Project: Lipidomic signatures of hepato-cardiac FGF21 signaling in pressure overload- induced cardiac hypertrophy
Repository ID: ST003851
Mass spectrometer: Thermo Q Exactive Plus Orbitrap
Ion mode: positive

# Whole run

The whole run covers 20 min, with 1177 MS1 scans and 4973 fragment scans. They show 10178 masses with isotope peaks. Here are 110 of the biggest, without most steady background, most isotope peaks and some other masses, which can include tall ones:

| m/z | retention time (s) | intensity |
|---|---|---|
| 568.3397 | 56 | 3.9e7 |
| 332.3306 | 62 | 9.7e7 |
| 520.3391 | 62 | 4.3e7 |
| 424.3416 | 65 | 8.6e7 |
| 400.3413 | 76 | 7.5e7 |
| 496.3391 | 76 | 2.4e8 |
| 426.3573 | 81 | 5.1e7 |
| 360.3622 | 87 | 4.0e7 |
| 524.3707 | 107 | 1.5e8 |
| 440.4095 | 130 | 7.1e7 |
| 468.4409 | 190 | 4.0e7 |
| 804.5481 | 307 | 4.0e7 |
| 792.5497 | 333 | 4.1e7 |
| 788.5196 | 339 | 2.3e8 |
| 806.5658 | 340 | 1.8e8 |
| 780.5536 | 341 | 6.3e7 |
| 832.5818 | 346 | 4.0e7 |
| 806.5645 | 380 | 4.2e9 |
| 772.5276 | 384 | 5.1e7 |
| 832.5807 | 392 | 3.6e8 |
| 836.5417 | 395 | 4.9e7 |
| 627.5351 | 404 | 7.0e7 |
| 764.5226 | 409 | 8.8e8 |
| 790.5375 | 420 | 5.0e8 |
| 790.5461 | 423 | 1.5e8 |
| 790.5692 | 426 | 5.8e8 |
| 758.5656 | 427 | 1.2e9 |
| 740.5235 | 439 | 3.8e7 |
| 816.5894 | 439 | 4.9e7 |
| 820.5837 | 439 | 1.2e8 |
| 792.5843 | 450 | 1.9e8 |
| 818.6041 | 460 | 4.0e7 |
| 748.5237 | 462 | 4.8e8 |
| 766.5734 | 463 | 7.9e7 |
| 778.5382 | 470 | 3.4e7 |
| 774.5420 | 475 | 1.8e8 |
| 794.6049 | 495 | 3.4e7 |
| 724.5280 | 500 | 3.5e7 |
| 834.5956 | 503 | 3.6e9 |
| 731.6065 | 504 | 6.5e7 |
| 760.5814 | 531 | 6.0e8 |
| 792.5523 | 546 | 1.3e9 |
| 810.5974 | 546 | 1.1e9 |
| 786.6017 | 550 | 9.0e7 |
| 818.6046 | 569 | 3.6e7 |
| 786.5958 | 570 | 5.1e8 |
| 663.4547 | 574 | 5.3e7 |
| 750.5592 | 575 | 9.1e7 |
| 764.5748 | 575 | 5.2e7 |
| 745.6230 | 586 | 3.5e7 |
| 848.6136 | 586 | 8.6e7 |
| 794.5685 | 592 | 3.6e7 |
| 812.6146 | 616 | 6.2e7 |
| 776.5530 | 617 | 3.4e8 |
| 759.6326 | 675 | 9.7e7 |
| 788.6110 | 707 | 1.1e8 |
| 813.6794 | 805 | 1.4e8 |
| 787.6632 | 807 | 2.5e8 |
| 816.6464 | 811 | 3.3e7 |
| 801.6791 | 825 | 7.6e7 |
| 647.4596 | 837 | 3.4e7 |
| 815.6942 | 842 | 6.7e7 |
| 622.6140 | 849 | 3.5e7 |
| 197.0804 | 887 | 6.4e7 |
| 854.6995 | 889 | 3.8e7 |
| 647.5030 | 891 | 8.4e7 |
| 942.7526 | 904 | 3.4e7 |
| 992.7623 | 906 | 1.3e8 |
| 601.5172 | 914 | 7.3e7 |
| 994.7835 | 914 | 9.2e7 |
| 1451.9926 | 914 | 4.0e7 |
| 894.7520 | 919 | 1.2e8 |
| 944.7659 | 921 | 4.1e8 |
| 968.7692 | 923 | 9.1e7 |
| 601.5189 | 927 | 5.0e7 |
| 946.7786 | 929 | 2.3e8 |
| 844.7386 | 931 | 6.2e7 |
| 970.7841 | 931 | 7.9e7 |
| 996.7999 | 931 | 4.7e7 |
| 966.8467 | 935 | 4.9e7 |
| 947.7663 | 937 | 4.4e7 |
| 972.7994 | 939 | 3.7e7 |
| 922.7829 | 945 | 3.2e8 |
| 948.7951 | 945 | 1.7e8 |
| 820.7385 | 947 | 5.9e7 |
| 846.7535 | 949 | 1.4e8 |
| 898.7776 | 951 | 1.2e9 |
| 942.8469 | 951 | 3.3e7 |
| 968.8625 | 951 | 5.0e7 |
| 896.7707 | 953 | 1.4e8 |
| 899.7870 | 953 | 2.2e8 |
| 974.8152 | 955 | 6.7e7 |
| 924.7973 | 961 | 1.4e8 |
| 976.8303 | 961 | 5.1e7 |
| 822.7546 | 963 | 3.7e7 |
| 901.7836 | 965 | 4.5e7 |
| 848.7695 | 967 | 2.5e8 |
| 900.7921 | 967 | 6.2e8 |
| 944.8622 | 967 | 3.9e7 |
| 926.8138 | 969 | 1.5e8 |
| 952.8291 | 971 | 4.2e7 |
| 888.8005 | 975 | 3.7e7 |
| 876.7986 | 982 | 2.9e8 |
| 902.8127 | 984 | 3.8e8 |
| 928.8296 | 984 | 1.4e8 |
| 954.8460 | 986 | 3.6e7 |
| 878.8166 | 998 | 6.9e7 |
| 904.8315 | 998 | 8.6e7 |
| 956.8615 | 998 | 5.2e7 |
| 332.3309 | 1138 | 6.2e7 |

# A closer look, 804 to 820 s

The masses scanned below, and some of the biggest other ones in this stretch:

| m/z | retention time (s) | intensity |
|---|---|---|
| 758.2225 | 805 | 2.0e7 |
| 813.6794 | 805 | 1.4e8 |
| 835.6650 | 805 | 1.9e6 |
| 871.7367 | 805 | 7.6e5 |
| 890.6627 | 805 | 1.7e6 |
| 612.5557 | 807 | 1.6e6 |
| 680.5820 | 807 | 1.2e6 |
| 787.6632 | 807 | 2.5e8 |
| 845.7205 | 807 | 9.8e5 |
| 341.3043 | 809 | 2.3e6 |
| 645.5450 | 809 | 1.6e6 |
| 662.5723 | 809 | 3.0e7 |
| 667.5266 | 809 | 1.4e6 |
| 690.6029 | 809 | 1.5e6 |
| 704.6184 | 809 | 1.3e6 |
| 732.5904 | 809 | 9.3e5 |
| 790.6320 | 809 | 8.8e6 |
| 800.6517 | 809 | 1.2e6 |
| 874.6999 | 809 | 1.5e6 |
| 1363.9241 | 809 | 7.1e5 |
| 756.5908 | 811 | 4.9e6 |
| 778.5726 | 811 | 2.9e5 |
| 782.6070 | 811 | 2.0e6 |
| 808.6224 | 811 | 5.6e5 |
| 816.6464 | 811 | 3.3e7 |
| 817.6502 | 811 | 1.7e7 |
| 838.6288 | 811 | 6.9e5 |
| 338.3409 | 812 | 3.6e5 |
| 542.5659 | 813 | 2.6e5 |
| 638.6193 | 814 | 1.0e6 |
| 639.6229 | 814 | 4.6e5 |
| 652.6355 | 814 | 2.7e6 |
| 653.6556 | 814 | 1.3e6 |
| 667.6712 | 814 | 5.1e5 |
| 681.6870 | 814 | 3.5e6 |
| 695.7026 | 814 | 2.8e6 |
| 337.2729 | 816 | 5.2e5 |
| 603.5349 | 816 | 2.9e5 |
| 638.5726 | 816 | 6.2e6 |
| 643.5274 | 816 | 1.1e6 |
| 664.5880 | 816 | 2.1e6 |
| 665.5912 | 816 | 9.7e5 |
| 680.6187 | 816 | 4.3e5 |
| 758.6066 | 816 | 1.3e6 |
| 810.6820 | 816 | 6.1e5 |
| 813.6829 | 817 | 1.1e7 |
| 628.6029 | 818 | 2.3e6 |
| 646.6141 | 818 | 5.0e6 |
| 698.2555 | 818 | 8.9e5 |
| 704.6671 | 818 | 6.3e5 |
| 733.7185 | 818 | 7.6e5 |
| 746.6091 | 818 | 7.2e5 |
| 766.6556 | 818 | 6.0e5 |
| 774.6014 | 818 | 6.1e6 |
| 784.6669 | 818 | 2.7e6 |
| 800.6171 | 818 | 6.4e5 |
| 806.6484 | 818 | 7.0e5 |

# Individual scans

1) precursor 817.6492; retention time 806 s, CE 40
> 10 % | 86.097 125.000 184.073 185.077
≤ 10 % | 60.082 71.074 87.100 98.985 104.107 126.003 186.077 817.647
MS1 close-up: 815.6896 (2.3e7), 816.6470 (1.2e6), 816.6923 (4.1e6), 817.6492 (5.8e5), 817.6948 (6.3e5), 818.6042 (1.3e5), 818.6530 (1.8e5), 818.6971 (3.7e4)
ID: Lipid PC 38:1 (C46H90NO8P, [M+H]+); chains and positions are not fixed. What was isolated is the M+1 isotope of that ion. (p = 0.92) The spectrum may be mixed.

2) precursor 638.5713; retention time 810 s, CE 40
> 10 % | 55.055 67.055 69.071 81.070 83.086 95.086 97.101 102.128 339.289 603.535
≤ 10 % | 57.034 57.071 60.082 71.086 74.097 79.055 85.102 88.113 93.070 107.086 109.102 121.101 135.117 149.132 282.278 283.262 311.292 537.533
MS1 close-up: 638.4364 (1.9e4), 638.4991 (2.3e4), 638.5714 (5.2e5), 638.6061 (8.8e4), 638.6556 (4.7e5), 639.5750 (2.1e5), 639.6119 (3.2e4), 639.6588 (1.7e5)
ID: The ion is C39H76NO5+. (p = 1.00). Class: Glycerolipids.
Annotated peaks: m/z 55.055 C4H7+; m/z 57.034 C3H5O+; m/z 57.071 C4H9+; m/z 67.055 C5H7+; m/z 69.071 C5H9+; m/z 79.055 C6H7+; m/z 81.070 C6H9+; m/z 83.086 C6H11+; m/z 93.070 C7H9+; m/z 95.086 C7H11+; m/z 97.101 C7H13+; m/z 107.086 C8H11+; m/z 109.102 C8H13+; m/z 121.101 C9H13+; m/z 135.117 C10H15+; m/z 283.262 C18H35O2+; m/z 339.289 C21H39O3+; m/z 603.535 C39H71O4+ (H2O + NH3 lost)

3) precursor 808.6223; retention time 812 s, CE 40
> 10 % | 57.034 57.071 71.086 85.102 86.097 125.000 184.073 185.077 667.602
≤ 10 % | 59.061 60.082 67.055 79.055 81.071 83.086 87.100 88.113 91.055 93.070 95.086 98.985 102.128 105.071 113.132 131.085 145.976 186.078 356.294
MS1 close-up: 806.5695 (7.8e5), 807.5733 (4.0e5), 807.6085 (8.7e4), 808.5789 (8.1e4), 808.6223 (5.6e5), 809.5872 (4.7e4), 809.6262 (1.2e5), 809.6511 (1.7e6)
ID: Formula only (level 4): ion C47H87NO7P+; adduct uncertain.
Annotated peaks: m/z 57.034 C3H5O+; m/z 57.071 C4H9+; m/z 60.082 C3H10N+; m/z 67.055 C5H7+; m/z 71.086 C5H11+; m/z 79.055 C6H7+; m/z 81.071 C6H9+; m/z 85.102 C6H13+; m/z 86.097 C5H12N+; m/z 95.086 C7H11+; m/z 98.985 H4O4P+; m/z 125.000 C2H6O4P+; m/z 184.073 C5H15NO4P+; m/z 667.602 C45H79O3+ (C2H8NO4P lost)

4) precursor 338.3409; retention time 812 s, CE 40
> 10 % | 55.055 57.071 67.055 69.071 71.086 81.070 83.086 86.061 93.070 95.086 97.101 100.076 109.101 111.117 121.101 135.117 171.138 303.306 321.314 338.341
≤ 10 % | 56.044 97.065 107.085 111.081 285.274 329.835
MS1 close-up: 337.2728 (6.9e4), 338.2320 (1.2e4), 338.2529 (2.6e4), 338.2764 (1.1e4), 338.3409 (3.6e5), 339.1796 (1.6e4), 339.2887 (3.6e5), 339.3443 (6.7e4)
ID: Probably FA 22:1 amide, C22H43NO, as [M+H]+. (p = 0.82).
Annotated peaks: m/z 55.055 C4H7+; m/z 57.071 C4H9+; m/z 67.055 C5H7+; m/z 69.071 C5H9+; m/z 71.086 C5H11+; m/z 81.070 C6H9+; m/z 83.086 C6H11+; m/z 86.061 C4H8NO+; m/z 93.070 C7H9+; m/z 95.086 C7H11+; m/z 97.065 C6H9O+; m/z 97.101 C7H13+; m/z 100.076 C5H10NO+; m/z 107.085 C8H11+; m/z 109.101 C8H13+; m/z 111.081 C7H11O+; m/z 111.117 C8H15+; m/z 121.101 C9H13+; m/z 135.117 C10H15+; m/z 303.306 C22H39+ (H2O + NH3 lost); m/z 338.341 precursor

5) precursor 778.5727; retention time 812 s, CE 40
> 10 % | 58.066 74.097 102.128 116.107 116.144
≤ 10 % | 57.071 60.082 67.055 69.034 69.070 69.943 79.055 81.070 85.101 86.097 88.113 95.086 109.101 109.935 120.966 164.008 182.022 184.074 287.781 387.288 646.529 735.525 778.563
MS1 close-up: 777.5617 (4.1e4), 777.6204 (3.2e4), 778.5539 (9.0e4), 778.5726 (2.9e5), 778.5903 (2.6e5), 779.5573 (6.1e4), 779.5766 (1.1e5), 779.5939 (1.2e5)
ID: Lipid PE O-38:3 (C43H82NO7P, [M+Na]+); chains and positions are not fixed. Another ion of the same compound would help confirm this. (p = 0.90).
Annotated peaks: m/z 57.071 C4H9+; m/z 58.066 C3H8N+; m/z 60.082 C3H10N+; m/z 67.055 C5H7+; m/z 69.070 C5H9+; m/z 74.097 C4H12N+; m/z 81.070 C6H9+; m/z 88.113 C5H14N+; m/z 95.086 C7H11+; m/z 102.128 C6H16N+; m/z 116.107 C6H14NO+; m/z 116.144 C7H18N+; m/z 164.008 C2H8NNaO4P+; m/z 387.288 C23H40NaO3+

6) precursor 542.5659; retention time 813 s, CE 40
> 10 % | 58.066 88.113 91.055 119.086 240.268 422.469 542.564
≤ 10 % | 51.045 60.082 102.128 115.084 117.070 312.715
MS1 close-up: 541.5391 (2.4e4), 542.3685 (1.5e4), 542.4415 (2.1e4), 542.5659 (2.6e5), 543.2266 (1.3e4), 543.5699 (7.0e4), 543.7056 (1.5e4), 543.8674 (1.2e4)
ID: Ion formula probably C38H72N+. (p = 0.66).
Annotated peaks: m/z 58.066 C3H8N+; m/z 60.082 C3H10N+; m/z 88.113 C5H14N+; m/z 91.055 C7H7+; m/z 102.128 C6H16N+; m/z 117.070 C9H9+; m/z 119.086 C9H11+; m/z 240.268 C16H34N+; m/z 542.564 precursor

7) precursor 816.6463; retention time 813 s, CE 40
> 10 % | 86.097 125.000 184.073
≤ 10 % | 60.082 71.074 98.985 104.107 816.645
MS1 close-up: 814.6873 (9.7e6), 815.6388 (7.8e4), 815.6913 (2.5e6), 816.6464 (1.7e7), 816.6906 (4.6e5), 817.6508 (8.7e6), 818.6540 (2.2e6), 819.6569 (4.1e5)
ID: phosphatidylcholine; PC 38:1; C46H90NO8P; [M+H]+.
Annotated peaks: m/z 60.082 C3H10N+; m/z 86.097 C5H12N+; m/z 98.985 H4O4P+; m/z 125.000 C2H6O4P+; m/z 184.073 C5H15NO4P+; m/z 816.645 precursor

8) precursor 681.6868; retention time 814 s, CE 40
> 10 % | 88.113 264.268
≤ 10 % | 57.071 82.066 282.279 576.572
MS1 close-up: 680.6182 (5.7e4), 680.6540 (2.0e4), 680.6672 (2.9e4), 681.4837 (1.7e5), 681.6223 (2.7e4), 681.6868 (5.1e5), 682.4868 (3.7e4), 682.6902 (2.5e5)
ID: Best formula C43H88N2O3 as [M+H]+; not identified further.
Annotated peaks: m/z 88.113 C5H14N+; m/z 264.268 C18H34N+

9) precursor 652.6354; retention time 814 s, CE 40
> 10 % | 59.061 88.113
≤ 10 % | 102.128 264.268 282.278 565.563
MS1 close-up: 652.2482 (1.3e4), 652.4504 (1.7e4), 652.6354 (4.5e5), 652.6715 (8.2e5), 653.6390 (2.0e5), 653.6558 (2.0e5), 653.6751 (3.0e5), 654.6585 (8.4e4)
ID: By mass alone: 88.113 C5H14N+, 59.061 C2H7N2+. The spectrum may be mixed.

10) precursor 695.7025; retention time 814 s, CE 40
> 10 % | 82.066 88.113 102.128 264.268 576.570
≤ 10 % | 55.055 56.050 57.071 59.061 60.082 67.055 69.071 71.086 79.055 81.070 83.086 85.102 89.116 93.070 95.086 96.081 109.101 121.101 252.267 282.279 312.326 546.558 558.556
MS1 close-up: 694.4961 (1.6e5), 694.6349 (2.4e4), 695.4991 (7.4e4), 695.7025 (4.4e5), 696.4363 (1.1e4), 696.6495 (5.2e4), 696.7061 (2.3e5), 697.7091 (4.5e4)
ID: By mass alone: 102.128 C6H16N+, 88.113 C5H14N+, 85.102 C6H13+, 82.066 C5H8N+, 67.055 C5H7+, 60.082 C3H10N+. Tentative formulas, best first: C44H91N2O3+ 0.25.

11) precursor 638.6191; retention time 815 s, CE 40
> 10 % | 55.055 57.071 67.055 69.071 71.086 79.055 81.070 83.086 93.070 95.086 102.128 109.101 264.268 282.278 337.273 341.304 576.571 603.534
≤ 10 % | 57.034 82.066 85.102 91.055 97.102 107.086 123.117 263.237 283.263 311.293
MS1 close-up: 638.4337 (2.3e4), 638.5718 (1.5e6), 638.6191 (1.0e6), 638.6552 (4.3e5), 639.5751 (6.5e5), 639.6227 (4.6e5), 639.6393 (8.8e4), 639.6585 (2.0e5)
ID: By mass alone: 123.117 C9H15+, 109.101 C8H13+, 107.086 C8H11+, 102.128 C6H16N+, 97.102 C7H13+, 95.086 C7H11+, 93.070 C7H9+, 91.055 C7H7+, 85.102 C6H13+, 83.086 C6H11+, 82.066 C5H8N+, 81.070 C6H9+, 79.055 C6H7+, 71.086 C5H11+, 69.071 C5H9+, 67.055 C5H7+, 57.071 C4H9+, 57.034 C3H5O+, 55.055 C4H7+. The spectrum may be mixed.

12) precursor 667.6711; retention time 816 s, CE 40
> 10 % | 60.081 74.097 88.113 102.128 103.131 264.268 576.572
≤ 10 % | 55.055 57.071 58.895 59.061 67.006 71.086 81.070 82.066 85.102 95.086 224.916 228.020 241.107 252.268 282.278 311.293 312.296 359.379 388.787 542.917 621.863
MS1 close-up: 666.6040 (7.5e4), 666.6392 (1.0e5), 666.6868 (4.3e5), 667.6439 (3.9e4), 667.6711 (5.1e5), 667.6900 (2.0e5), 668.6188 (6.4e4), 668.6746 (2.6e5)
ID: By mass alone: 102.128 C6H16N+, 95.086 C7H11+, 88.113 C5H14N+, 85.102 C6H13+, 82.066 C5H8N+, 74.097 C4H12N+, 60.081 C3H10N+, 59.061 C2H7N2+, 57.071 C4H9+. Tentative formulas, best first: C42H87N2O3+ 0.49.

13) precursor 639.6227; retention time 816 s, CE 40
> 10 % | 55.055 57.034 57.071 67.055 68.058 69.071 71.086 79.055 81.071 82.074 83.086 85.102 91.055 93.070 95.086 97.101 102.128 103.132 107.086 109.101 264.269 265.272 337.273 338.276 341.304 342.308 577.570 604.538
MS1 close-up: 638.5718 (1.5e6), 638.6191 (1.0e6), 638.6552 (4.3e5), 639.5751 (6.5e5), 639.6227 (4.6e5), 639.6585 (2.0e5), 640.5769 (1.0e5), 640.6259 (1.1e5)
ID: By mass alone: 109.101 C8H13+, 107.086 C8H11+, 102.128 C6H16N+, 97.101 C7H13+, 95.086 C7H11+, 93.070 C7H9+, 91.055 C7H7+, 85.102 C6H13+, 83.086 C6H11+, 81.071 C6H9+, 79.055 C6H7+, 71.086 C5H11+, 69.071 C5H9+, 67.055 C5H7+, 57.071 C4H9+, 57.034 C3H5O+, 55.055 C4H7+. The spectrum may be mixed.

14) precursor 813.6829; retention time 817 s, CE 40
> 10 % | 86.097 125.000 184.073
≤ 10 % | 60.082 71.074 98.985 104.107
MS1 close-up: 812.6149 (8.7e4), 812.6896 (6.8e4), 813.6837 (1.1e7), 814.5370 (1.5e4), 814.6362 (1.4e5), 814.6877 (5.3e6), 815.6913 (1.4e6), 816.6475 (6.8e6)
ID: Fragments are those of a sphingomyelin. Mass fits SM 42:2;O2, C47H93N2O6P, as [M+H]+.
Annotated peaks: m/z 60.082 C3H10N+; m/z 86.097 C5H12N+; m/z 125.000 C2H6O4P+; m/z 184.073 C5H15NO4P+

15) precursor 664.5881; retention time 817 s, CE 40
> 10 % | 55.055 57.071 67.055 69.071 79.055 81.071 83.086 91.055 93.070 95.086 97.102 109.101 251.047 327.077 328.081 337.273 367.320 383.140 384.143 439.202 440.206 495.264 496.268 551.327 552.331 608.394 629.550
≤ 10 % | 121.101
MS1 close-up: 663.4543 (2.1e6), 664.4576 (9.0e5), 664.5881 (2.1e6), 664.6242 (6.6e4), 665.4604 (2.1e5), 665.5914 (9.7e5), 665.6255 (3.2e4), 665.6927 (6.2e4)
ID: Lipid: DG 18:2_20:1 (C41H74O5, [M+NH4]+).
Annotated peaks: m/z 55.055 C4H7+; m/z 57.071 C4H9+; m/z 67.055 C5H7+; m/z 69.071 C5H9+; m/z 79.055 C6H7+; m/z 81.071 C6H9+; m/z 83.086 C6H11+; m/z 91.055 C7H7+; m/z 93.070 C7H9+; m/z 95.086 C7H11+; m/z 97.102 C7H13+; m/z 109.101 C8H13+; m/z 121.101 C9H13+; m/z 337.273 C21H37O3+; m/z 367.320 C23H43O3+; m/z 629.550 C41H73O4+ (H2O + NH3 lost)

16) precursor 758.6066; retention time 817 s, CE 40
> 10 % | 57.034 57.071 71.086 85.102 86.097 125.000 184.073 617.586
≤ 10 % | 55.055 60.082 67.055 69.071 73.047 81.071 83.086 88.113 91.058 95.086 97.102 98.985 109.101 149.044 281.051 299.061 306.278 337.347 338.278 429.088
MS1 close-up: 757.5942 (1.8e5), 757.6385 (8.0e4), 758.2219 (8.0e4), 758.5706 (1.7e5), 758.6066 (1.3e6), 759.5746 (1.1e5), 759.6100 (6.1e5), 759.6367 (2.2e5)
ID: Formula only (level 4): ion C43H85NO7P+; adduct uncertain.
Annotated peaks: m/z 55.055 C4H7+; m/z 57.034 C3H5O+; m/z 57.071 C4H9+; m/z 60.082 C3H10N+; m/z 67.055 C5H7+; m/z 69.071 C5H9+; m/z 71.086 C5H11+; m/z 81.071 C6H9+; m/z 85.102 C6H13+; m/z 86.097 C5H12N+; m/z 95.086 C7H11+; m/z 98.985 H4O4P+; m/z 125.000 C2H6O4P+; m/z 184.073 C5H15NO4P+; m/z 617.586 C41H77O3+ (C2H8NO4P lost)

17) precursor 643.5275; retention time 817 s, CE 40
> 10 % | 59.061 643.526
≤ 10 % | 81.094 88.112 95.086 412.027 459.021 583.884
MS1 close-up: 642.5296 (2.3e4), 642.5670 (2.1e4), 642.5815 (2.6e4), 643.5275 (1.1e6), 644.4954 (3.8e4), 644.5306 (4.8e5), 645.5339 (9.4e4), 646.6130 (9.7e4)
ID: The ion is C39H72NaO5+. Another ion of the same compound would help confirm this.

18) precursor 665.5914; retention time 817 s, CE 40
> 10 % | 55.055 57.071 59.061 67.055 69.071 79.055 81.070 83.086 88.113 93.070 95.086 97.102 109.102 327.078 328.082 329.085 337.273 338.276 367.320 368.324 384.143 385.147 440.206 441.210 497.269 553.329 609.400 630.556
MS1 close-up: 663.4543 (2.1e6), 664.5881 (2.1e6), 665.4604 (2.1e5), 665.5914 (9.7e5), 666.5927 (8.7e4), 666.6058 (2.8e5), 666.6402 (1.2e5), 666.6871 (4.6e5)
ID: The ion is C41H78NO5+. What was isolated is the M+1 isotope of that ion. (p = 0.90)

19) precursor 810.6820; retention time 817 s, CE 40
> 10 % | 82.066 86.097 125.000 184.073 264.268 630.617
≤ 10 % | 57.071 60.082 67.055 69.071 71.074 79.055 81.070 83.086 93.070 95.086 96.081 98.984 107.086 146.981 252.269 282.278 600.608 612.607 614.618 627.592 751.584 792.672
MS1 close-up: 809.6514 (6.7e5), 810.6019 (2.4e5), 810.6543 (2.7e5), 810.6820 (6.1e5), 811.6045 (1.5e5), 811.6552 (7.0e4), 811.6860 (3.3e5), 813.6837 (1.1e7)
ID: Level 3: HexCer 18:1;O2/24:1 | C48H91NO8 | [M+H]+.
Annotated peaks: m/z 67.055 C5H7+; m/z 79.055 C6H7+; m/z 81.070 C6H9+; m/z 82.066 C5H8N+; m/z 95.086 C7H11+; m/z 252.269 C17H34N+; m/z 264.268 C18H34N+; m/z 627.592 C39H79O5+ (C9H13NO3 lost); m/z 630.617 C42H80NO2+ (C6H12O6 lost); m/z 792.672 C48H90NO7+ (H2O lost)

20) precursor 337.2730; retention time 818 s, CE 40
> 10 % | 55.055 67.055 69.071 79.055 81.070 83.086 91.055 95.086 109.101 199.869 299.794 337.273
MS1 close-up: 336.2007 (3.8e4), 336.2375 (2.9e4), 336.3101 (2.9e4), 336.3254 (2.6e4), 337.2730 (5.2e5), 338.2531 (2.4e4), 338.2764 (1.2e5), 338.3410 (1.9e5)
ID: The ion is C21H37O3+. (p = 1.00).
Annotated peaks: m/z 55.055 C4H7+; m/z 67.055 C5H7+; m/z 69.071 C5H9+; m/z 79.055 C6H7+; m/z 81.070 C6H9+; m/z 83.086 C6H11+; m/z 91.055 C7H7+; m/z 95.086 C7H11+; m/z 109.101 C8H13+; m/z 337.273 precursor

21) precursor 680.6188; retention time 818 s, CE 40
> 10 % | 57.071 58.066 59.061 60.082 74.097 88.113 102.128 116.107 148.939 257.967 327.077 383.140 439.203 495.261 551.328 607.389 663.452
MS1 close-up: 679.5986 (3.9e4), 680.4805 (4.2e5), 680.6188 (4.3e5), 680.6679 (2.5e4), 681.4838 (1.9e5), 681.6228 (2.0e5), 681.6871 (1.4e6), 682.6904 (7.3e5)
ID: Ion formula probably C42H82NO5+. The call may need more than this one scan. Much of the strong signal is not assigned to this ion. The spectrum may be mixed.

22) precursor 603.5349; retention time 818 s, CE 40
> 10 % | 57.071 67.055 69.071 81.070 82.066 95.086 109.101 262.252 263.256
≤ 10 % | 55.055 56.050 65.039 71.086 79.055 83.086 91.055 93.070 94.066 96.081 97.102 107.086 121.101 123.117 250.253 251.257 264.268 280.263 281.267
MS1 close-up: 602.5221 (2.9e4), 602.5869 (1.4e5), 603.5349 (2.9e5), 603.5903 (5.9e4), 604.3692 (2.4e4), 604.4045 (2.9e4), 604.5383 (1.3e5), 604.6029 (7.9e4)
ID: Ion formula probably C39H71O4+. The call may need more than this one scan. Much of the strong signal is not assigned to this ion.

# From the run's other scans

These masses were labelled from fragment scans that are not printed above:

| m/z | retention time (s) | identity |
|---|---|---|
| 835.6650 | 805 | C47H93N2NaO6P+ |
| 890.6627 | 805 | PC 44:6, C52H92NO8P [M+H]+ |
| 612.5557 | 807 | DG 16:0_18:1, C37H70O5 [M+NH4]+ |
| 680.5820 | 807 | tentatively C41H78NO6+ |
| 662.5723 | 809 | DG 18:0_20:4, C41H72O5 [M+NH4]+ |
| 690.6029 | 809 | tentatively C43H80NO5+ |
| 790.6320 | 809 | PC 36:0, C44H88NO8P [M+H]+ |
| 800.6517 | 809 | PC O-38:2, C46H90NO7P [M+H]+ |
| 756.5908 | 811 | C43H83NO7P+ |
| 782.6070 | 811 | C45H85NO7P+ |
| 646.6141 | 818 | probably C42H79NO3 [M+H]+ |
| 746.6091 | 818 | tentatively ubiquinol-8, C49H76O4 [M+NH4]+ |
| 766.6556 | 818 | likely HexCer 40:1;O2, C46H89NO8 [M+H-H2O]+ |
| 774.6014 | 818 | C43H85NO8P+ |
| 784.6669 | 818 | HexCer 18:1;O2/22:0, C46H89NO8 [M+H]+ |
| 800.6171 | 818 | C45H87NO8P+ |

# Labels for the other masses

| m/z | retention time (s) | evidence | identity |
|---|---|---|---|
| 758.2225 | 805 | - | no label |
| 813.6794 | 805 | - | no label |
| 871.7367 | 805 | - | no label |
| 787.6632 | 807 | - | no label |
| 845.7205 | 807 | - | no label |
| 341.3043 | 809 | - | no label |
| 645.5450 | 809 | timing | probably [M+H]+ of the molecule that gives 662.5723 (DG 18:0_20:4) |
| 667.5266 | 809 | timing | probably [M+Na]+ of the molecule that gives 662.5723 (DG 18:0_20:4) |
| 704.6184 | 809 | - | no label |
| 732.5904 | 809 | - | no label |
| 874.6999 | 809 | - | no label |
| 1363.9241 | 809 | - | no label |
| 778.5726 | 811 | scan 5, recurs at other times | likely PE O-38:3, C43H82NO7P [M+Na]+ (perhaps background, or a peak's tail) |
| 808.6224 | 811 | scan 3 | C47H87NO7P+ |
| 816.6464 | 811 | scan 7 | PC 38:1, C46H90NO8P [M+H]+ |
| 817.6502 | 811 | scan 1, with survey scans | probably an isotope peak of 816.6464 |
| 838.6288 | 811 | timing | probably [M+Na]+ of the molecule that gives 816.6464 (PC 38:1) |
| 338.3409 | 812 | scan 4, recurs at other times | likely FA 22:1 amide, C22H43NO [M+H]+, usually a lab contaminant (perhaps background, or a peak's tail) |
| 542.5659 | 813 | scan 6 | tentatively C38H72N+ |
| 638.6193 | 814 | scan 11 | no label |
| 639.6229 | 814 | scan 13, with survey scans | probably an isotope peak of 638.6193 |
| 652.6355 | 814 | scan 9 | no label |
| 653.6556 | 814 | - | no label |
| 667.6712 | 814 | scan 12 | no label |
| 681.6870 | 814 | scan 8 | probably C43H88N2O3 [M+H]+ |
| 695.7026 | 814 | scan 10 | no label |
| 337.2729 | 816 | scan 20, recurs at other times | C21H37O3+ (perhaps background, or a peak's tail) |
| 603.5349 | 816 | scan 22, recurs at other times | tentatively C39H71O4+ (the spectrum may be mixed) (perhaps background, or a peak's tail) |
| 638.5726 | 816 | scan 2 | C39H76NO5+ |
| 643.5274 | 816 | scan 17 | probably C39H72NaO5+ |
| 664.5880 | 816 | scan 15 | DG 18:2_20:1, C41H74O5 [M+NH4]+ |
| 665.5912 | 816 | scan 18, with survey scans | probably an isotope peak of 664.5880 |
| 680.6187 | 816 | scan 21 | tentatively C42H82NO5+ (the spectrum may be mixed) |
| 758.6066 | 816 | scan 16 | C43H85NO7P+ |
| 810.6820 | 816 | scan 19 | HexCer 18:1;O2/24:1, C48H91NO8 [M+H]+ |
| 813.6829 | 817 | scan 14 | SM 42:2;O2, C47H93N2O6P [M+H]+ |
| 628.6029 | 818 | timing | probably [M+H-H2O]+ of the molecule that gives 646.6141 (C42H79NO3) |
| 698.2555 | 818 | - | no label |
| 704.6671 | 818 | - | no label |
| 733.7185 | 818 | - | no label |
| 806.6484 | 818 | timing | probably [M+Na]+ of the molecule that gives 784.6669 (HexCer 18:1;O2/22:0) |

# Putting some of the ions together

- At 809 s, 3 masses probably come from one molecule, DG 18:0_20:4 (C41H72O5): 662.5723 [M+NH4]+, 645.5450 [M+H]+ and 667.5266 [M+Na]+.
- At 811 s, 2 masses probably come from one molecule, PC 38:1 (C46H90NO8P): 816.6464 [M+H]+ and 838.6288 [M+Na]+.
- At 818 s, 2 masses probably come from one molecule, HexCer 18:1;O2/22:0 (C46H89NO8): 784.6669 [M+H]+ and 806.6484 [M+Na]+.
- At 818 s, 2 masses probably come from one molecule, C42H79NO3: 646.6141 [M+H]+ and 628.6029 [M+H-H2O]+.